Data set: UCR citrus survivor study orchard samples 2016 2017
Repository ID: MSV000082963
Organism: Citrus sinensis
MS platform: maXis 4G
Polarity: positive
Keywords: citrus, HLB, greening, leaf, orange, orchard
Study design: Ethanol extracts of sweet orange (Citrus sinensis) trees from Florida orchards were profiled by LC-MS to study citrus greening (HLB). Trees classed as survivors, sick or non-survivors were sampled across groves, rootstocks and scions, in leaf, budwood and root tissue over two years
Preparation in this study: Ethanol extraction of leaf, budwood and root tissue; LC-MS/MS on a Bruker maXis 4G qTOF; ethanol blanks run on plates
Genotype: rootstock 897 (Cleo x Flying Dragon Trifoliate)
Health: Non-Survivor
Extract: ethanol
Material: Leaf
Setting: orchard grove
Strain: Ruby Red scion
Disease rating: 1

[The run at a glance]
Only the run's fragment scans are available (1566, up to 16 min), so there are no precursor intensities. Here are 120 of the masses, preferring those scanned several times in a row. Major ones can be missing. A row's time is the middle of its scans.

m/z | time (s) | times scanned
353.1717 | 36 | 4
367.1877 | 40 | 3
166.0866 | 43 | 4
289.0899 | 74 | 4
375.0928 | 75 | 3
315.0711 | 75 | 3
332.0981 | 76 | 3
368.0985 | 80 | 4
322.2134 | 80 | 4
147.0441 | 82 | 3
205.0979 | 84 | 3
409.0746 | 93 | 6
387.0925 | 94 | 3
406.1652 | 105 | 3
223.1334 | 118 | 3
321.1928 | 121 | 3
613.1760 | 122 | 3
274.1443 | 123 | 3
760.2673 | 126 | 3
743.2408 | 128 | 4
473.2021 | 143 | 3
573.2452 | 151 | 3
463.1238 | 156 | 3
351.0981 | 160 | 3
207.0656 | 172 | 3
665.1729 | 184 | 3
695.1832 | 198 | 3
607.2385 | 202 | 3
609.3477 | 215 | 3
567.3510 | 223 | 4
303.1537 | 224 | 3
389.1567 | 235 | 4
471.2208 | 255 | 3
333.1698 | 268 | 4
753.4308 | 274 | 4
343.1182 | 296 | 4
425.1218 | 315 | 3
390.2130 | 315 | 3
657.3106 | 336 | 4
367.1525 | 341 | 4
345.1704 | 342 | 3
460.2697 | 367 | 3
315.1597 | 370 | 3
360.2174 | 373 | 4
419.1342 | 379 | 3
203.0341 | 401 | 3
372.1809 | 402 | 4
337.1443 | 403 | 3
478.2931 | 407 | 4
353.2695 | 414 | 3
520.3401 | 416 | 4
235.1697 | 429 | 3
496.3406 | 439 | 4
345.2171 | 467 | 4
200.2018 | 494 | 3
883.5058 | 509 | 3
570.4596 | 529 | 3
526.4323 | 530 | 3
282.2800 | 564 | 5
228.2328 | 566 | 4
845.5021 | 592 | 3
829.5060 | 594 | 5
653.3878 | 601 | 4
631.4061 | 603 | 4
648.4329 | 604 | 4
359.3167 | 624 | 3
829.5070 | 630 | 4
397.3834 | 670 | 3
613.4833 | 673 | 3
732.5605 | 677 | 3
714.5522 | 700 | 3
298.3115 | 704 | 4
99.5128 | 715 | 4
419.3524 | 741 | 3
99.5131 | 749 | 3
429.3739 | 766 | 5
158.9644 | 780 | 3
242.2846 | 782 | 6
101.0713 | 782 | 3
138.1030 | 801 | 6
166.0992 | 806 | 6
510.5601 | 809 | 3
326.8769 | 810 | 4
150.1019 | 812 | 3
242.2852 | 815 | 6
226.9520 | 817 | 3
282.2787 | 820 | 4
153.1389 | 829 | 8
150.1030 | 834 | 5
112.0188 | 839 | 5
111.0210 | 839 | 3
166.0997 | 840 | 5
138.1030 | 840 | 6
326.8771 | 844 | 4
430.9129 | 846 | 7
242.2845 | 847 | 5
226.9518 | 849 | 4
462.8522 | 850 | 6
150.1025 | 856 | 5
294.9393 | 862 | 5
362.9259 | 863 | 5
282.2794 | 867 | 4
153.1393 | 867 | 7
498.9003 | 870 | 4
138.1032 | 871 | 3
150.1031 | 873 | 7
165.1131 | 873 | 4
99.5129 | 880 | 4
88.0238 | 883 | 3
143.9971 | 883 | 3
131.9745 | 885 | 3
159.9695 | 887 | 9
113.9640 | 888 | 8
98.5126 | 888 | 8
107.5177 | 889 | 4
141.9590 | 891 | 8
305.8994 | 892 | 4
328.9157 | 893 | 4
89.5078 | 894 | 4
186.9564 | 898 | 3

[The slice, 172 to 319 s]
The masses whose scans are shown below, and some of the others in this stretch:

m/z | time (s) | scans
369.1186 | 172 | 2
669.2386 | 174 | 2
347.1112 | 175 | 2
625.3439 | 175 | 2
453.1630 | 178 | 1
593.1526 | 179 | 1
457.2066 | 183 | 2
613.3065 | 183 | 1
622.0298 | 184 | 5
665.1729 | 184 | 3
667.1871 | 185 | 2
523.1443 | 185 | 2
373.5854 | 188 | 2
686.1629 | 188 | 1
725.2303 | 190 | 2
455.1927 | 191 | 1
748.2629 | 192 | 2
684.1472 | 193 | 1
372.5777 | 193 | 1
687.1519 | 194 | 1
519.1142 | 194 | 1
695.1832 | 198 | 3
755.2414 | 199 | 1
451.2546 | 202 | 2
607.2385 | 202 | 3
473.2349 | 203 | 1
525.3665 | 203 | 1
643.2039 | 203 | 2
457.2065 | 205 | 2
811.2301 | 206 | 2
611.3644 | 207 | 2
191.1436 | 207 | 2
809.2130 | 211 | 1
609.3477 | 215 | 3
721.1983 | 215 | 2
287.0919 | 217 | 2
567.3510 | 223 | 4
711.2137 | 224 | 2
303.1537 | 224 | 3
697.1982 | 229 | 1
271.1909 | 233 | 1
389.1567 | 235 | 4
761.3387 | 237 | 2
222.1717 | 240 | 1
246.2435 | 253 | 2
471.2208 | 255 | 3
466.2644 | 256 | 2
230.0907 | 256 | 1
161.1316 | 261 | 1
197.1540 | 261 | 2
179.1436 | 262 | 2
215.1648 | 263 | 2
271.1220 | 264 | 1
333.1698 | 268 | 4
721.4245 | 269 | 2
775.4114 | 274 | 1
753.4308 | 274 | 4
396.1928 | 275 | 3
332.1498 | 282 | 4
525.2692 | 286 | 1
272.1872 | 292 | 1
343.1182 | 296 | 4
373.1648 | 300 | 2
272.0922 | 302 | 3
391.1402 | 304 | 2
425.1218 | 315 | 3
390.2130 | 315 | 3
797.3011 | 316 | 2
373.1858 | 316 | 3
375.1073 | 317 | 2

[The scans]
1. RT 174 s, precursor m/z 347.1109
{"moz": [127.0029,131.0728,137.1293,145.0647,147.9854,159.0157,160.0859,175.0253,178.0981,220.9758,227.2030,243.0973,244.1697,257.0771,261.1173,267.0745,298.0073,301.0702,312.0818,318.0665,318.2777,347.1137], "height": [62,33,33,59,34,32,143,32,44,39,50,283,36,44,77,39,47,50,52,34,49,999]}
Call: Tentative composition C16H20NaO7+. This ion alone may not settle the call.

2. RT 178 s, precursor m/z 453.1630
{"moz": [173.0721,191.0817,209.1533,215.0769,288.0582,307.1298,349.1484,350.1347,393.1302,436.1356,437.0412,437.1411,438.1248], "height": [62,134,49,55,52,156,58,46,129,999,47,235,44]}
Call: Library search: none. No confident formula. Precursor loses NH3 to 436.1356.

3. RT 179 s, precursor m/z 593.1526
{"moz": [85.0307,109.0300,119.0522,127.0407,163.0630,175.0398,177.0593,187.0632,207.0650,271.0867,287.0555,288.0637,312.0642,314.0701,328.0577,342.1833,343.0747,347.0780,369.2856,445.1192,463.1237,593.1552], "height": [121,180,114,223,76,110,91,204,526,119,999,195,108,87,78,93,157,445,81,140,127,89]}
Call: Tentative composition C27H29O15+. Estimated probability 0.87. Likely class: Flavonoids.
Peaks:
  593.1552 precursor
  463.1237 C22H23O11+
  347.0780 C17H15O8+
  312.0642 C17H12O6+•
  288.0637 C15H12O6+•
  287.0555 C15H11O6+
  207.0650 C11H11O4+
  175.0398 C10H7O3+

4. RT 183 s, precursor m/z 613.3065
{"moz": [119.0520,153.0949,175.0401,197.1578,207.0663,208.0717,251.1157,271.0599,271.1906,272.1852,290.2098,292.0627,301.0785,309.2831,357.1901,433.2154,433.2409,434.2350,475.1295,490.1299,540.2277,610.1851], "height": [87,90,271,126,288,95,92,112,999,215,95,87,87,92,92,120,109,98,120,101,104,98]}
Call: Tentative composition C27H49O15+. Estimated probability 0.58.
Chance of each structure for C27H48O15 [M+H]+:
  0.10 CC(C)(O)C1CCC2(CO)C(O)CCC(C)(O)C2C1OC1OC(COC2OC(CO)C(O)C(O)C2O)C(O)C(O)C1O
  0.90 none of these
Peaks:
  357.1901 C18H29O7+
  301.0785 C9H17O11+
  271.1906 C15H27O4+
  271.0599 C15H11O5+
  207.0663 C11H11O4+
  175.0401 C10H7O3+

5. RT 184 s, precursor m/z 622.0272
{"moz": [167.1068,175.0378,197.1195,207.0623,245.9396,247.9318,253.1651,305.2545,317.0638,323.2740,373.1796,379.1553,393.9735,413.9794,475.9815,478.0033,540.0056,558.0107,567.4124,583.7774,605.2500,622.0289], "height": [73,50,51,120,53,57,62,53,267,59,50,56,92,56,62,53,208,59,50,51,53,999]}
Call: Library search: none. No confident formula. Precursor loses CH2O2 + H2O to 558.0107.

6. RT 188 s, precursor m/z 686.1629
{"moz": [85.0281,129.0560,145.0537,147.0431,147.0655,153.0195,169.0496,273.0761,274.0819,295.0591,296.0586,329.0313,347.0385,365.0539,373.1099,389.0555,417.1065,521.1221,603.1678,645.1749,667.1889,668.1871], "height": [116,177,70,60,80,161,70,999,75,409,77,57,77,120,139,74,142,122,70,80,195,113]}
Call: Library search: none. Candidate ion formulas, none certain: C25H36NO19S+ 0.13. Fragments with one fitting formula: 129.0560 C6H9O3+, 85.0281 C4H5O2+.

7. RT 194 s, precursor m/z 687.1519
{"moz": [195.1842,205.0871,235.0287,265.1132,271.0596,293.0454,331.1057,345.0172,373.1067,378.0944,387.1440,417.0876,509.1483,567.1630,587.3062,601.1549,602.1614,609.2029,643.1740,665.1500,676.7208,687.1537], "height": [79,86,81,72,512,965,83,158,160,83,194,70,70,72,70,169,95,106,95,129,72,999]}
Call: Tentative composition C30H32NaO17+. Estimated probability 0.58.
Peaks:
  687.1537 precursor
  601.1549 C27H30NaO14+ loss of C3H2O3
  331.1057 C14H19O9+
  293.0454 C17H9O5+
  205.0871 C12H13O3+

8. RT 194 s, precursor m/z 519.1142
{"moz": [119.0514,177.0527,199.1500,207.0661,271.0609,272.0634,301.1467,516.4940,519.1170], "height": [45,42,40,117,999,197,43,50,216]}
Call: Tentative composition C24H23O13+. Estimated probability 0.86.
Chance of each structure:
  0.15 Pelargonidin 3-O-(6-O-malonyl-glucoside), O=C(O)CC(=O)OCC1OC(Oc2cc3c(O)cc(O)cc3[o+]c2-c2ccc(O)cc2)C(O)C(O)C1O as [M]+
  0.04 Malonylgenistin, O=C(O)CC(=O)OCC1OC(Oc2cc(O)c3c(=O)c(-c4ccc(O)cc4)coc3c2)C(O)C(O)C1O as [M+H]+
  0.04 O=C(O)CC(=O)OCC1OC(Oc2cc(O)c3c(=O)cc(-c4ccc(O)cc4)oc3c2)C(O)C(O)C1O as [M+H]+
  0.77 none of these
Peaks:
  519.1170 precursor
  271.0609 C15H11O5+
  207.0661 C11H11O4+

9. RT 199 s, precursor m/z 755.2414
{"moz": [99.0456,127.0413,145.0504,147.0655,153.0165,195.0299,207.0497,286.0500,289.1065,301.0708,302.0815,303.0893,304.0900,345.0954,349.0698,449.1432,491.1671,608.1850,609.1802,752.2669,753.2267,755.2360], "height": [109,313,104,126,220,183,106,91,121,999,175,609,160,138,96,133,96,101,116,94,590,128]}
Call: Tentatively Brutieridin, COc1ccc(C2CC(=O)c3c(O)cc(OC4OC(COC(=O)CC(C)(O)CC(=O)O)C(O)C(O)C4OC4OC(C)C(O)C(O)C4O)cc3O2)cc1O or a related isomer (C34H42O19, [M+H]+). Estimated probability 0.51.
Chance of each structure for C34H42O19 [M+H]+:
  0.08 Brutieridin, COc1ccc(C2CC(=O)c3c(O)cc(OC4OC(COC(=O)CC(C)(O)CC(=O)O)C(O)C(O)C4OC4OC(C)C(O)C(O)C4O)cc3O2)cc1O
  0.08 COc1cc(C2CC(=O)c3c(O)cc(OC4OC(COC(=O)CC(C)(O)CC(=O)O)C(O)C(O)C4OC4OC(C)C(O)C(O)C4O)cc3O2)ccc1O
  0.84 none of these
Peaks:
  755.2360 precursor
  609.1802 C28H33O15+
  449.1432 C22H25O10+
  349.0698 C20H13O6+
  303.0893 C16H15O6+
  302.0815 C16H14O6+•
  301.0708 C16H13O6+
  289.1065 C16H17O5+
  207.0497 C7H11O7+
  195.0299 C9H7O5+
  147.0655 C6H11O4+
  145.0504 C6H9O4+

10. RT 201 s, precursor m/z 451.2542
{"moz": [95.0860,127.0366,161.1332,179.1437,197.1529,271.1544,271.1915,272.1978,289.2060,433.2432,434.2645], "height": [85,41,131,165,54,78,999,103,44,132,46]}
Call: Tentative composition C21H39O10+. Estimated probability 0.60.
Peaks:
  433.2432 C21H37O9+ loss of H2O
  271.1915 C15H27O4+
  271.1544 C14H23O5+
  179.1437 C12H19O+
  161.1332 C12H17+
  95.0860 C7H11+

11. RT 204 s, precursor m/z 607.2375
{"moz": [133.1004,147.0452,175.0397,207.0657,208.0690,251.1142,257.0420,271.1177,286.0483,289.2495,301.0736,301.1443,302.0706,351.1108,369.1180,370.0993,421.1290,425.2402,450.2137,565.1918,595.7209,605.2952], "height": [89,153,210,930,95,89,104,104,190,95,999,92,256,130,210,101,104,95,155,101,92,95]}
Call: Ion C30H39O13+, likely [M+H]+ of C30H38O13; structure open. A better scan would help confirm this. Estimated probability 0.70.
Peaks:
  565.1918 C27H33O13+ loss of C3H6
  450.2137 C20H34O11+•
  369.1180 C17H21O9+
  351.1108 C17H19O8+
  301.1443 C18H21O4+
  301.0736 C16H13O6+
  286.0483 C15H10O6+•
  271.1177 C13H19O6+
  251.1142 C10H19O7+
  207.0657 C11H11O4+
  175.0397 C10H7O3+
  147.0452 C9H7O2+

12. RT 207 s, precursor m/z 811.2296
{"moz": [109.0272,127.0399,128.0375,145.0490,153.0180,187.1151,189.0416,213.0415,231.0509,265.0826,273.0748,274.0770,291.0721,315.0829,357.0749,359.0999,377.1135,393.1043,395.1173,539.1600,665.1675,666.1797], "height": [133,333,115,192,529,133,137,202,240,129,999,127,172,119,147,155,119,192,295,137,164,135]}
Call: Ion C36H43O21+, likely [M+H]+ of C36H42O21; structure open. Estimated probability 0.79.
Peaks:
  666.1797 C30H34O17+•
  395.1173 C15H23O12+
  393.1043 C15H21O12+
  359.0999 C15H19O10+
  357.0749 C22H13O5+
  291.0721 C11H15O9+
  231.0509 C9H11O7+
  213.0415 C9H9O6+
  153.0180 C7H5O4+
  127.0399 C6H7O3+

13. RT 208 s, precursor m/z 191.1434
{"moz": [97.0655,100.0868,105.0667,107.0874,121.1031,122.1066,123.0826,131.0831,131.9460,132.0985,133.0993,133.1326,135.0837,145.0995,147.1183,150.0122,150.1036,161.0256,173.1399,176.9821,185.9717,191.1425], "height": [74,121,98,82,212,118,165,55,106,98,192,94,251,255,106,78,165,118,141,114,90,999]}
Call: Ion C13H19O+, likely [M+H]+ of C13H18O; structure open. Much of the strong signal is not assigned to this ion.

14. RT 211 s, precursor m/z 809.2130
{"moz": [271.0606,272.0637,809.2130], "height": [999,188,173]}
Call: Tentative composition C36H41O21+. Estimated probability 0.75.
Peaks:
  809.2130 precursor
  271.0606 C15H11O5+

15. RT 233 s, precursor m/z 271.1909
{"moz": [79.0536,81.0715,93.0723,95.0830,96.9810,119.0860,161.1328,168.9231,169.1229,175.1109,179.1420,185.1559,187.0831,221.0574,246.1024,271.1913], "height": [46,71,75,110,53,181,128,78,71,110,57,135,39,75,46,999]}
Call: Tentative composition C15H27O4+. This spectrum alone may not be enough to confirm it.

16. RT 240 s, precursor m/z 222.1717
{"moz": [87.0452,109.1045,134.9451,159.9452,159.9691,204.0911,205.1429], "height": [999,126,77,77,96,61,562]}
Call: Tentative composition C10H24NO4+. Estimated probability 0.53.
Peaks:
  205.1429 C10H21O4+ loss of NH3
  87.0452 C4H7O2+

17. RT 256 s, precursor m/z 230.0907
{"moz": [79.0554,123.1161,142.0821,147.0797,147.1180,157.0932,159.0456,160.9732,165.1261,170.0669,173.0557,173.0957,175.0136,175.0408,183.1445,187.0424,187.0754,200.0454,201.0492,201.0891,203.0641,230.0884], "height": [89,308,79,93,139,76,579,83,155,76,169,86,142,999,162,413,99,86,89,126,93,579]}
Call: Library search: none. No confident formula. Fragments with one fitting formula: 173.0557 C6H9N2O4+, 79.0554 C6H7+.

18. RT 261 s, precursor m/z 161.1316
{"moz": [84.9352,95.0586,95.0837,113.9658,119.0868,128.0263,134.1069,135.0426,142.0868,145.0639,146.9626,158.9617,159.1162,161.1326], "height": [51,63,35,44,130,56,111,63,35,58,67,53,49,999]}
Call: Tentative composition C12H17+. A better scan would help confirm this.

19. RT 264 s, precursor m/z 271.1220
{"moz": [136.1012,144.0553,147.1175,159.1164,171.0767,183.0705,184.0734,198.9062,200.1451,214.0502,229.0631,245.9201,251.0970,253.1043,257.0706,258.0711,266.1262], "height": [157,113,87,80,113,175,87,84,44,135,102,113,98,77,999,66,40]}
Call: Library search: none. No confident formula. Fragments with one fitting formula: 147.1175 C11H15+.

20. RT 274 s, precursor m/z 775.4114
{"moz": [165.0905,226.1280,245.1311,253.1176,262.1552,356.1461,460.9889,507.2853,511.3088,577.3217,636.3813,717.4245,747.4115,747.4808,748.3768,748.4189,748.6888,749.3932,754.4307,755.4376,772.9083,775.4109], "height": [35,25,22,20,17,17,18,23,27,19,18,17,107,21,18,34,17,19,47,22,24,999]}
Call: Ion formula C38H56N8NaO8+; adduct and structure open. This ion alone may not settle the call.

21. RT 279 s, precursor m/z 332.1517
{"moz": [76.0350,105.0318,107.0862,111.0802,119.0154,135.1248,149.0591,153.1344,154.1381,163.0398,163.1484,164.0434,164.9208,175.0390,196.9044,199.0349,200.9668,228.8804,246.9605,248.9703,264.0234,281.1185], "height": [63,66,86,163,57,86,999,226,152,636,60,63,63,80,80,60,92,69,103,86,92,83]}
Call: Tentative composition C18H22NO5+. A better scan would help confirm this.

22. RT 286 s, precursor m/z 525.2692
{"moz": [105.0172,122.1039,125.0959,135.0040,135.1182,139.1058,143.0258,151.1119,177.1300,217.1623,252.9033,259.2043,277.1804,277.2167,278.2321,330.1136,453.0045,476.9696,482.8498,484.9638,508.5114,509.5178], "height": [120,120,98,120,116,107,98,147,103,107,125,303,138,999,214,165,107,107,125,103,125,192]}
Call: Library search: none. No confident formula. Fragments with one fitting formula: 135.1182 C10H15+.

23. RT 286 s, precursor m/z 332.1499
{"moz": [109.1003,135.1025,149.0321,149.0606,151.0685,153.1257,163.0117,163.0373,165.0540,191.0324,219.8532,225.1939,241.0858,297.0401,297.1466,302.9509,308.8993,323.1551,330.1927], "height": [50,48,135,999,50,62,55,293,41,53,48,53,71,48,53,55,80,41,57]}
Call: Ion formula C18H22NO5+; adduct and structure open. Estimated probability 0.94.
Chance of each structure for C18H18O5 [M+NH4]+:
  0.18 Diethylene glycol dibenzoate, O=C(OCCOCCOC(=O)c1ccccc1)c1ccccc1
  0.82 none of these
Peaks:
  241.0858 C15H13O3+ loss of C3H9NO2
  149.0606 C9H9O2+
  135.1025 C6H15O3+

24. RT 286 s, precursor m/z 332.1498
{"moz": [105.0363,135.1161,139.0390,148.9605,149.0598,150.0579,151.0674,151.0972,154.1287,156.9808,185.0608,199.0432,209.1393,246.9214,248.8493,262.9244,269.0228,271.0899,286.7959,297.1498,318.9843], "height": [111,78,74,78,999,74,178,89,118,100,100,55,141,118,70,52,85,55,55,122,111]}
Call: Ion formula C18H22NO5+; adduct and structure open. Estimated probability 0.94.
Peaks:
  185.0608 C12H9O2+
  151.0972 C6H15O4+
  149.0598 C9H9O2+
  139.0390 C7H7O3+

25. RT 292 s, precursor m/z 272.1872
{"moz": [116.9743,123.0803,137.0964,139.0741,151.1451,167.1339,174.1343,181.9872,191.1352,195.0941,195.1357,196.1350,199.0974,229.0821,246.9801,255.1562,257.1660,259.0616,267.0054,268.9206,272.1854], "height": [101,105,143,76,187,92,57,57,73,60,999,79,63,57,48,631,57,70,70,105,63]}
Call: Tentative composition C14H26NO4+. A better scan would help confirm this. Much of the strong signal is not assigned to this ion.

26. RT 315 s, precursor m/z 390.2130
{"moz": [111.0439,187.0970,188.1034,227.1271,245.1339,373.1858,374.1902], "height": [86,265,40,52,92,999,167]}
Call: Ion C18H32NO8+, likely [M+NH4]+ of C18H28O8; structure open. Estimated probability 0.98.
Chance of each structure for C18H28O8 [M+NH4]+:
  0.09 O=C1CCCCC(=O)OCCCOC(=O)CCCCC(=O)OCCCO1 (in silico)
  0.05 CC1COC(=O)CCCCC(=O)OC(C)COC(=O)CCCCC(=O)O1 (in silico)
  0.03 CC1COC(=O)CCCCC(=O)OCC(C)OC(=O)CCCCC(=O)O1 (in silico)
  0.83 none of these
Peaks:
  373.1858 C18H29O8+ loss of NH3
  187.0970 C9H15O4+
  111.0439 C6H7O2+

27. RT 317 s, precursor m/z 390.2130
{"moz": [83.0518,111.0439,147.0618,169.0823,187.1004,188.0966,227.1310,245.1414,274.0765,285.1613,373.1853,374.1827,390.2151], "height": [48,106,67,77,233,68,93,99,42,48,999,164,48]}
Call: Ion formula C18H32NO8+; adduct and structure open. Estimated probability 0.99.
Peaks:
  390.2151 precursor
  374.1827 C17H28NO8+ loss of CH4
  373.1853 C18H29O8+ loss of NH3
  187.1004 C12H13NO+•
  111.0439 C6H7O2+

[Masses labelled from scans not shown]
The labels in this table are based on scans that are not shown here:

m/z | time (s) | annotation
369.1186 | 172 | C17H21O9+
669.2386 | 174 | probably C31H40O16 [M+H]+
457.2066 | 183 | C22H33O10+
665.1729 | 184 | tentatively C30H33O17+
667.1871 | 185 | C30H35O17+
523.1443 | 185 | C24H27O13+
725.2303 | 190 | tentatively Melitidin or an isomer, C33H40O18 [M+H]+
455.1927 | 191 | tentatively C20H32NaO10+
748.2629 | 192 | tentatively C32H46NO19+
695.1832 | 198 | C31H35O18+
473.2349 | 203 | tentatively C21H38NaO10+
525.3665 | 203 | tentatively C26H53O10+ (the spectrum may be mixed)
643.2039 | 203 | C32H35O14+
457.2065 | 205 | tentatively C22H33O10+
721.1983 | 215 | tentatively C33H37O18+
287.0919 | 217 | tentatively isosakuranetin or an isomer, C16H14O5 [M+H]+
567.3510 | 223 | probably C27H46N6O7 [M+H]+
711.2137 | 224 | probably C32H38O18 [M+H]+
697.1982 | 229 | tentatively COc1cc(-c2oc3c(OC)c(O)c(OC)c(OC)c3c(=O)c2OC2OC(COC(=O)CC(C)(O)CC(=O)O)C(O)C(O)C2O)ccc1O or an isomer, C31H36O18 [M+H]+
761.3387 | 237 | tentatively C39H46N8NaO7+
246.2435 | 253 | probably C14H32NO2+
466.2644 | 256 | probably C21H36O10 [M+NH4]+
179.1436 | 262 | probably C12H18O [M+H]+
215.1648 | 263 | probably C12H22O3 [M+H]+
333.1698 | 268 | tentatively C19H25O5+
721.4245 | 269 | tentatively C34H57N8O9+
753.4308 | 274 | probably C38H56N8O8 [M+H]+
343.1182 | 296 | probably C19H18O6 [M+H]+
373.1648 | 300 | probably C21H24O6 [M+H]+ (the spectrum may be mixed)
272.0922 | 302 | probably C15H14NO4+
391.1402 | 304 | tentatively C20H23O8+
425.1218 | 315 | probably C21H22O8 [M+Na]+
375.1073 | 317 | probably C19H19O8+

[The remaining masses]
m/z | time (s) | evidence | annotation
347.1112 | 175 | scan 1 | tentatively C16H20NaO7+
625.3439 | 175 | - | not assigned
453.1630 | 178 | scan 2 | not assigned
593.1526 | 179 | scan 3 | tentatively C27H29O15+
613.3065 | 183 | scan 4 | tentatively C27H49O15+
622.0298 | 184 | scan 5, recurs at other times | not assigned (perhaps background, or a peak's tail)
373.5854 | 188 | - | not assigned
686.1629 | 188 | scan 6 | not assigned
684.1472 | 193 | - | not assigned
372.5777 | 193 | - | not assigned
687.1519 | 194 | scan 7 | tentatively C30H32NaO17+
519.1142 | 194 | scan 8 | tentatively C24H23O13+
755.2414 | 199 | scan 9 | tentatively Brutieridin or an isomer, C34H42O19 [M+H]+
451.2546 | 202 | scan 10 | tentatively C21H39O10+
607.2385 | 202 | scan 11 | probably C30H38O13 [M+H]+
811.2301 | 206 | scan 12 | probably C36H42O21 [M+H]+
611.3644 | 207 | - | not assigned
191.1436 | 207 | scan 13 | probably C13H18O [M+H]+ (the spectrum may be mixed)
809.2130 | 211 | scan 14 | tentatively C36H41O21+
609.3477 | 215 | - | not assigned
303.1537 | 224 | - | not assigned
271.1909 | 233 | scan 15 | tentatively C15H27O4+
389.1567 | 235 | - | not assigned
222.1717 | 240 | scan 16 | tentatively C10H24NO4+
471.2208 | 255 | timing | probably [M+Na]+ of the molecule that gives 466.2644 (C21H36O10)
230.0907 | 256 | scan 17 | not assigned
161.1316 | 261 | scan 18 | tentatively C12H17+
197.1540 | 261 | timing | probably [M+H-H2O]+ of the molecule that gives 215.1648 (C12H22O3)
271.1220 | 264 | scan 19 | not assigned
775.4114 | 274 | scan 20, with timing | probably [M+Na]+ of the molecule that gives 753.4308 (C38H56N8O8)
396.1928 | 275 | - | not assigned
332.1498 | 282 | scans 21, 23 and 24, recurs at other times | tentatively C18H22NO5+ (perhaps background, or a peak's tail)
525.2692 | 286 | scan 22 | not assigned
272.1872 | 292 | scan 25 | tentatively C14H26NO4+ (the spectrum may be mixed)
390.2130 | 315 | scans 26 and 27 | probably C18H28O8 [M+NH4]+
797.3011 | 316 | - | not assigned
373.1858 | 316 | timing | probably [M+H]+ of the molecule that gives 390.2130 (C18H28O8)

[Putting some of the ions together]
- At 256 s, 2 masses probably come from one molecule, C21H36O10: 466.2644 [M+NH4]+ and 471.2208 [M+Na]+.
- At 263 s, 2 masses probably come from one molecule, C12H22O3: 215.1648 [M+H]+ and 197.1540 [M+H-H2O]+.
- At 274 s, 2 masses probably come from one molecule, C38H56N8O8: 753.4308 [M+H]+ and 775.4114 [M+Na]+.
- At 315 s, 2 masses probably come from one molecule, C18H28O8: 390.2130 [M+NH4]+ and 373.1858 [M+H]+.